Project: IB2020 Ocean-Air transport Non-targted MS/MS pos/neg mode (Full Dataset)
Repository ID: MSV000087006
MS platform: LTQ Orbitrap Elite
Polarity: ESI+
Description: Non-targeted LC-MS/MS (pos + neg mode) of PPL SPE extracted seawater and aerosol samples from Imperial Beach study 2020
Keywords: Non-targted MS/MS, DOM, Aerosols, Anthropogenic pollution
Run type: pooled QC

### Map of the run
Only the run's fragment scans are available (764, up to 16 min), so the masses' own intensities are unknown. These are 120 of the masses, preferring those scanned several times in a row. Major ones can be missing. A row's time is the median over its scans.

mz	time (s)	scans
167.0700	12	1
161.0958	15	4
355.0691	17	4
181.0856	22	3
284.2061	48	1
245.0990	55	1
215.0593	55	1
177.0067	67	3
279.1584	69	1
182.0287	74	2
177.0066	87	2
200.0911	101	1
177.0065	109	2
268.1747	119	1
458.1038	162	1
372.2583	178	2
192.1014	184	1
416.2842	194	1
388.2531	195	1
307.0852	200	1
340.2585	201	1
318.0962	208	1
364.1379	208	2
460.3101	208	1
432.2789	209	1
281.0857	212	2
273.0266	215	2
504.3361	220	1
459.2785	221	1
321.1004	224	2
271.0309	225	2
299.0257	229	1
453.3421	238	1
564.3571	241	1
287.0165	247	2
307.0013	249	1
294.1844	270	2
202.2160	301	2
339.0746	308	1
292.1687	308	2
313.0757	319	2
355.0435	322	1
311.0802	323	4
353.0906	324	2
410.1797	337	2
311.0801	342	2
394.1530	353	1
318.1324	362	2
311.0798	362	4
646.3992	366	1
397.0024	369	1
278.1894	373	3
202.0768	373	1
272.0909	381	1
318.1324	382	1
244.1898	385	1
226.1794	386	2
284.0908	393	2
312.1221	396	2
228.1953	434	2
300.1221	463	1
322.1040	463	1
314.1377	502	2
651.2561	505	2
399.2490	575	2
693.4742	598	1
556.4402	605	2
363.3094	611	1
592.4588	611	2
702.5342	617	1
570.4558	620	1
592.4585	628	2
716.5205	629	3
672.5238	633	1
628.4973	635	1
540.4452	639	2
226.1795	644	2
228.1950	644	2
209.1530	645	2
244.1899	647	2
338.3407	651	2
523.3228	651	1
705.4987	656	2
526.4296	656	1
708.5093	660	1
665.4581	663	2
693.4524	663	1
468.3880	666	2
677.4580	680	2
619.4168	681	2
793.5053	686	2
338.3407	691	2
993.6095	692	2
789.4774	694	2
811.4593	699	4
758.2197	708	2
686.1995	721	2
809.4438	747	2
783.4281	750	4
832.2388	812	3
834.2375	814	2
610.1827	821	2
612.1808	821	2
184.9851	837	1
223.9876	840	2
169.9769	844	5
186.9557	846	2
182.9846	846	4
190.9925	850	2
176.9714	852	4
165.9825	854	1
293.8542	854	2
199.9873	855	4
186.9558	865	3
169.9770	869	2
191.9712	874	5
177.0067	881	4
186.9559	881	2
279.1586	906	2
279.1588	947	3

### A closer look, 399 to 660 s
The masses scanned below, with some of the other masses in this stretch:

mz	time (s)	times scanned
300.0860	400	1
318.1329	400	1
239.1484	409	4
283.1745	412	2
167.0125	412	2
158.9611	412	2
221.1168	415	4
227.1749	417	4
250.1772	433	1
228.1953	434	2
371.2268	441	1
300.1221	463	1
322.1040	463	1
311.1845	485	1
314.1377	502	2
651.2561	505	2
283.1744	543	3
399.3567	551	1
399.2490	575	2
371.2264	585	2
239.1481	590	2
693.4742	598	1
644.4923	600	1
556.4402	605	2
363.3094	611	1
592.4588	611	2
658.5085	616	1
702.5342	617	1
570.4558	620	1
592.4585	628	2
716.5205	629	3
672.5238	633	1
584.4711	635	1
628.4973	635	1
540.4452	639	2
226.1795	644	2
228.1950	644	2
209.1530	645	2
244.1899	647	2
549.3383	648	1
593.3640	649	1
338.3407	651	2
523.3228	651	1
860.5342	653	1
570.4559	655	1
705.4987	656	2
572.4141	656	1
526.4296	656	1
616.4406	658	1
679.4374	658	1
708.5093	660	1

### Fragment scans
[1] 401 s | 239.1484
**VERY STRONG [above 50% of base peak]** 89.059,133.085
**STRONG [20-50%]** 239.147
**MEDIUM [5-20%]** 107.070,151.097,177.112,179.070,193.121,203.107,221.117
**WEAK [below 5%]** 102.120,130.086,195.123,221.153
Best ion formula, uncertain: C10H23O6+. May be an in-source fragment. Estimated probability 0.78.

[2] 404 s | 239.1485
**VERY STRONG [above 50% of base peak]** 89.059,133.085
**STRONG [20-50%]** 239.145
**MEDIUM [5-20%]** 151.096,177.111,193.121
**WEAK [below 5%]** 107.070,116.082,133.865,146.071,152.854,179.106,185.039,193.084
Tentatively pentaethylene glycol, OCCOCCOCCOCCOCCO (C10H22O6, [M+H]+). Estimated probability 0.60. Likely class: Organooxygen compounds.
Ranked candidates for C10H22O6 [M+H]+: pentaethylene glycol, OCCOCCOCCOCCOCCO 0.60 | not listed 0.40

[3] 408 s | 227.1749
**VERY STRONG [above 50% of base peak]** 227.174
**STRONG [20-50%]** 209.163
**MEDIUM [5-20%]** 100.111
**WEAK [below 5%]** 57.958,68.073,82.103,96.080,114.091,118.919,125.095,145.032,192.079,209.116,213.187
Mass differences fit H2O to 209.163. Likely formula C12H22N2O2 ([M+H]+, ion C12H23N2O2+). Estimated probability 0.90.
Ranked candidates for C12H22N2O2 [M+H]+: 1,8-diazacyclotetradeca-7,14-diene-7,14-diol, OC1=NCCCCCC(O)=NCCCCC1 0.24 | 1,8-diazacyclotetradecane-2,7-dione, O=C1CCCCC(=O)NCCCCCCN1 0.11 | 6-(3,4,5,6-tetrahydro-2H-azepin-7-ylamino)hexanoic acid, O=C(O)CCCCCNC1=NCCCCC1 0.06 | not listed 0.59

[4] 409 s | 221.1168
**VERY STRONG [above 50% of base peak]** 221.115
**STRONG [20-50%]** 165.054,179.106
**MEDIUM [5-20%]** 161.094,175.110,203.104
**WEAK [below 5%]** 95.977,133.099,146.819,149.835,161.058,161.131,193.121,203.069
Mass differences fit C2H2O to 179.106, CH2O2 to 175.110, C4H8 to 165.054, C2H4O2 to 161.094. Likely formula C13H16O3 ([M+H]+, ion C13H17O3+). Estimated probability 0.79.

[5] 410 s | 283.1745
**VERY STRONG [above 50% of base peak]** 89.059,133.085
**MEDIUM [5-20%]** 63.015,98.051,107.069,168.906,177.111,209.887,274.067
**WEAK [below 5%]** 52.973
Likely Hexaethylene glycol, OCCOCCOCCOCCOCCOCCO or a close isomer (C12H26O7, [M+H]+). Estimated probability 0.80. Likely class: Organooxygen compounds.
Ranked candidates for C12H26O7 [M+H]+: Hexaethylene glycol, OCCOCCOCCOCCOCCOCCO 0.41 | not listed 0.59

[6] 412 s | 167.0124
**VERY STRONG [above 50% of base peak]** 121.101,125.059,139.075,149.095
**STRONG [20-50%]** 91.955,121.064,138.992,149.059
Likely inorganic or metal-containing ion. This scan alone may not settle the call. Estimated probability 0.77.

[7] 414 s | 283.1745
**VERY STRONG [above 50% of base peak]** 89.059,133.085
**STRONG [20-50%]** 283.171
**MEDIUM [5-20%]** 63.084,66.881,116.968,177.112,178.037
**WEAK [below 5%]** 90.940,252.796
Likely Hexaethylene glycol, OCCOCCOCCOCCOCCOCCO or a close isomer (C12H26O7, [M+H]+). Estimated probability 0.80. Likely class: Organooxygen compounds.
Ranked candidates for C12H26O7 [M+H]+: Hexaethylene glycol, OCCOCCOCCOCCOCCOCCO 0.41 | not listed 0.59

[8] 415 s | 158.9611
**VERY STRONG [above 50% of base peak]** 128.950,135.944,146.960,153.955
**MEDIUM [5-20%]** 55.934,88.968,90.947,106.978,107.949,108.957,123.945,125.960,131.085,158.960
Likely inorganic or metal-containing ion. Estimated probability 0.80.

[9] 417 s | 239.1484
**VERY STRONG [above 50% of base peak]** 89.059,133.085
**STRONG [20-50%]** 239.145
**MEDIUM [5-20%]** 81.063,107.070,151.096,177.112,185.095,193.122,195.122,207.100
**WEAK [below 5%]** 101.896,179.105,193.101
[M+H]+ of C10H22O6; a weak lead is pentaethylene glycol, OCCOCCOCCOCCOCCO or something close to it. This scan alone may not settle the call. Estimated probability 0.54.
Ranked candidates for C10H22O6 [M+H]+: pentaethylene glycol, OCCOCCOCCOCCOCCO 0.39 | not listed 0.61

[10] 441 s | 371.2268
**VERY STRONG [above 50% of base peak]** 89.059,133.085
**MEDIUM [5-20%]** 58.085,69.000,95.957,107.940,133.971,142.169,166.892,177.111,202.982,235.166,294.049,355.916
Likely Octaethylene glycol, OCCOCCOCCOCCOCCOCCOCCOCCO (C16H34O9, [M+H]+). Estimated probability 0.85. Likely class: Organooxygen compounds. This scan alone may not settle the call.
Ranked candidates for C16H34O9 [M+H]+: Octaethylene glycol, OCCOCCOCCOCCOCCOCCOCCOCCO 0.85 | not listed 0.15

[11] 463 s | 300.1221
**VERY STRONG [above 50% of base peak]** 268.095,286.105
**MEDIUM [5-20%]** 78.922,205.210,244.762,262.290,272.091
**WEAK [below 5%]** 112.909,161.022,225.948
Likely formula C17H17NO4 ([M+H]+, ion C17H18NO4+). Estimated probability 0.88.

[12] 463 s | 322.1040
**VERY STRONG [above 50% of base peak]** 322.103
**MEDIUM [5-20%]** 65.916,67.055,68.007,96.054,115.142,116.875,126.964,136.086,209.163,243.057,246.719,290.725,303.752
Comes out with scan 11, and the two masses fit one molecule, C17H17NO4, as [M+H]+ there and [M+Na]+ here. So this ion is probably C17H17NNaO4+.

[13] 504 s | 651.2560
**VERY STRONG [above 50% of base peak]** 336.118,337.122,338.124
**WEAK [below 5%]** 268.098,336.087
Formula candidates: C31H43N2O11S+, score 0.21. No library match.

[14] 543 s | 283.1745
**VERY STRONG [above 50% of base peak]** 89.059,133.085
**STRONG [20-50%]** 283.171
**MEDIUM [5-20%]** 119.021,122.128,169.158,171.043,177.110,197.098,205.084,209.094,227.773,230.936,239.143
Likely Hexaethylene glycol, OCCOCCOCCOCCOCCOCCO (C12H26O7, [M+H]+). Estimated probability 0.82. Likely class: Organooxygen compounds. This scan alone may not settle the call.
Ranked candidates for C12H26O7 [M+H]+: Hexaethylene glycol, OCCOCCOCCOCCOCCOCCO 0.82 | not listed 0.18

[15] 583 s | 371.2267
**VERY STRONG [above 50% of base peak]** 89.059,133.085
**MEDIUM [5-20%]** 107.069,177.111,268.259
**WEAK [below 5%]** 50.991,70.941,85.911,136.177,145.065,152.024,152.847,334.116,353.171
Best ion formula, uncertain: C16H35O9+. May be an in-source fragment. Estimated probability 0.88.

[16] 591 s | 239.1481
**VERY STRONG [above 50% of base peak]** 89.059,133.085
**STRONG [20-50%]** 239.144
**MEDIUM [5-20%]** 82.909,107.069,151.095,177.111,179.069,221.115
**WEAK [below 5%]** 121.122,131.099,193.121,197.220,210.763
Tentatively pentaethylene glycol, OCCOCCOCCOCCOCCO (C10H22O6, [M+H]+). Estimated probability 0.59. Likely class: Organooxygen compounds.
Ranked candidates for C10H22O6 [M+H]+: pentaethylene glycol, OCCOCCOCCOCCOCCO 0.59 | not listed 0.41

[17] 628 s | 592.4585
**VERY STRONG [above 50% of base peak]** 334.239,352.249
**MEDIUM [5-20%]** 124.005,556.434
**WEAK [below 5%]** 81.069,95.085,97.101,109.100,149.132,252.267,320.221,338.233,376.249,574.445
Likely formula C32H65NO6S ([M+H]+, ion C32H66NO6S+). Estimated probability 0.96.
Ranked candidates for C32H65NO6S [M+H]+: CC(C)CCCCCCCCCCCC(O)C(CS(=O)(=O)O)NC(=O)C(O)CCCCCCCCCCC(C)C 0.23 | CCCCCCCCCCCCCCC(O)C(CS(=O)(=O)O)NC(=O)C(O)CCCCCCCCCCCCC 0.03 | not listed 0.74

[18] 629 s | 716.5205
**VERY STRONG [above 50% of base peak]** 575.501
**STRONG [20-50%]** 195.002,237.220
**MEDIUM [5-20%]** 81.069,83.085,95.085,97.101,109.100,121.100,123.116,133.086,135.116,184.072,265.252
Ion formula C39H75NO8P+; adduct and structure open. Estimated probability 0.99.

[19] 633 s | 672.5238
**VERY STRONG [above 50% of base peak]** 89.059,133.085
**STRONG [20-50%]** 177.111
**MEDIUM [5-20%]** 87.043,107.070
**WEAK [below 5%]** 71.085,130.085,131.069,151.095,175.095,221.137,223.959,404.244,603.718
Likely formula C34H70O11 ([M+NH4]+, ion C34H74NO11+). Estimated probability 0.90. Likely class: Organooxygen compounds.
Ranked candidates for C34H70O11 [M+NH4]+: CCCCCCCCCCCCCCOCCOCCOCCOCCOCCOCCOCCOCCOCCOCCO 0.28 | CCCCCCCCCCCCC(C)OCCOCCOCCOCCOCCOCCOCCOCCOCCOCCO (in silico) 0.05 | not listed 0.67

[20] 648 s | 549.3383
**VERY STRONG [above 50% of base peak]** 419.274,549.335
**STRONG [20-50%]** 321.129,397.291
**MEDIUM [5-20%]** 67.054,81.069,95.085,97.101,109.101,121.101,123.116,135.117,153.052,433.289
Small ions: 123.116 C9H15+, 109.101 C8H13+, 97.101 C7H13+, 95.085 C7H11+, 67.054 C5H7+. No formula scored well. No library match.

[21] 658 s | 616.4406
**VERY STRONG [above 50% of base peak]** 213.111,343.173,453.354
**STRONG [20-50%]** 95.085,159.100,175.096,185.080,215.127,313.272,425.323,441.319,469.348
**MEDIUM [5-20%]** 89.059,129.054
Best ion formula, uncertain: C33H62NO9+.

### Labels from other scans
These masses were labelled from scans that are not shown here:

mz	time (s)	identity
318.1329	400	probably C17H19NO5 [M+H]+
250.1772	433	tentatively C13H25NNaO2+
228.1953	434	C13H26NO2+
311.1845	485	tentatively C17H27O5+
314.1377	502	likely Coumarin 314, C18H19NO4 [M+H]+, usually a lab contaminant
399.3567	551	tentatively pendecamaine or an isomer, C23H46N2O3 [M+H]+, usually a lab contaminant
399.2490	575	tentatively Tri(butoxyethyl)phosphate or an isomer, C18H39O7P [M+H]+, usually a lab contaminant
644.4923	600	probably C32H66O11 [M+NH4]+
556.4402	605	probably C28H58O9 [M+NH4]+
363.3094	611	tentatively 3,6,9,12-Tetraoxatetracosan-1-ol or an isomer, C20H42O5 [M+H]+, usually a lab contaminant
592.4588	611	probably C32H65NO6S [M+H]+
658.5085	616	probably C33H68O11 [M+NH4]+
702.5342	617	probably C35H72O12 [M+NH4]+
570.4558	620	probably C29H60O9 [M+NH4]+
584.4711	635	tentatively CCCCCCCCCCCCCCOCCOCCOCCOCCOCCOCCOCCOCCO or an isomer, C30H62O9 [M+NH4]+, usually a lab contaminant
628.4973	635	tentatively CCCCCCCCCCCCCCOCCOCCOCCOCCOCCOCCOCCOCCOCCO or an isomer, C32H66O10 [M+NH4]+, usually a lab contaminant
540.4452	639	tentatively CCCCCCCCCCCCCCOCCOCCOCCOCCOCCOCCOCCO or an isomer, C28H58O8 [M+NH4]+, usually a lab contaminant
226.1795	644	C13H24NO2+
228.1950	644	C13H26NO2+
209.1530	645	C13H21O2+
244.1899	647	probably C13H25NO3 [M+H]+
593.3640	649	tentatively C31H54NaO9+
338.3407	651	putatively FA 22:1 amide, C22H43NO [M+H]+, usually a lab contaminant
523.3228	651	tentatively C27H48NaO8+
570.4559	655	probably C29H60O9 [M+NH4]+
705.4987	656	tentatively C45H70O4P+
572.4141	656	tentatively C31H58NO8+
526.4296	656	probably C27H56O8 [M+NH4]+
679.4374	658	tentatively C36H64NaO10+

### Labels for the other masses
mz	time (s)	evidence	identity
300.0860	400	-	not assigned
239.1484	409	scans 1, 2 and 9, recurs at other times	tentatively pentaethylene glycol, C10H22O6 [M+H]+, usually a lab contaminant (perhaps background, or a peak's tail)
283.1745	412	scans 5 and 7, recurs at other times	likely Hexaethylene glycol or an isomer, C12H26O7 [M+H]+, usually a lab contaminant (perhaps background, or a peak's tail)
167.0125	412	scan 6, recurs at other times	probably an inorganic or metal-containing ion (perhaps background, or a peak's tail)
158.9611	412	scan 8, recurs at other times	probably an inorganic or metal-containing ion (perhaps background, or a peak's tail)
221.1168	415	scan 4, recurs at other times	probably C13H16O3 [M+H]+ (perhaps background, or a peak's tail)
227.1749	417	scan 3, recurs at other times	probably C12H22N2O2 [M+H]+ (perhaps background, or a peak's tail)
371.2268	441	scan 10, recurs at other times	likely Octaethylene glycol, C16H34O9 [M+H]+, usually a lab contaminant (perhaps background, or a peak's tail)
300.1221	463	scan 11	probably C17H17NO4 [M+H]+
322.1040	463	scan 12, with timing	probably [M+Na]+ of the molecule that gives 300.1221 (C17H17NO4)
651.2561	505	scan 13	not assigned
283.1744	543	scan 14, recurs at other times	likely Hexaethylene glycol, C12H26O7 [M+H]+, usually a lab contaminant (perhaps background, or a peak's tail)
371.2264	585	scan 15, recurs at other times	tentatively C16H35O9+ (perhaps background, or a peak's tail)
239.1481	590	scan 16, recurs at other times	tentatively pentaethylene glycol, C10H22O6 [M+H]+, usually a lab contaminant (perhaps background, or a peak's tail)
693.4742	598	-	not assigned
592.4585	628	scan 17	probably C32H65NO6S [M+H]+
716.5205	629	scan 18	C39H75NO8P+
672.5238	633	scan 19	probably C34H70O11 [M+NH4]+
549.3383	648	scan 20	not assigned
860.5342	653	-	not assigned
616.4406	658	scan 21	tentatively C33H62NO9+
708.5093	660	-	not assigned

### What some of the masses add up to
- At 463 s, 2 masses probably come from one molecule, C17H17NO4: 300.1221 [M+H]+ and 322.1040 [M+Na]+.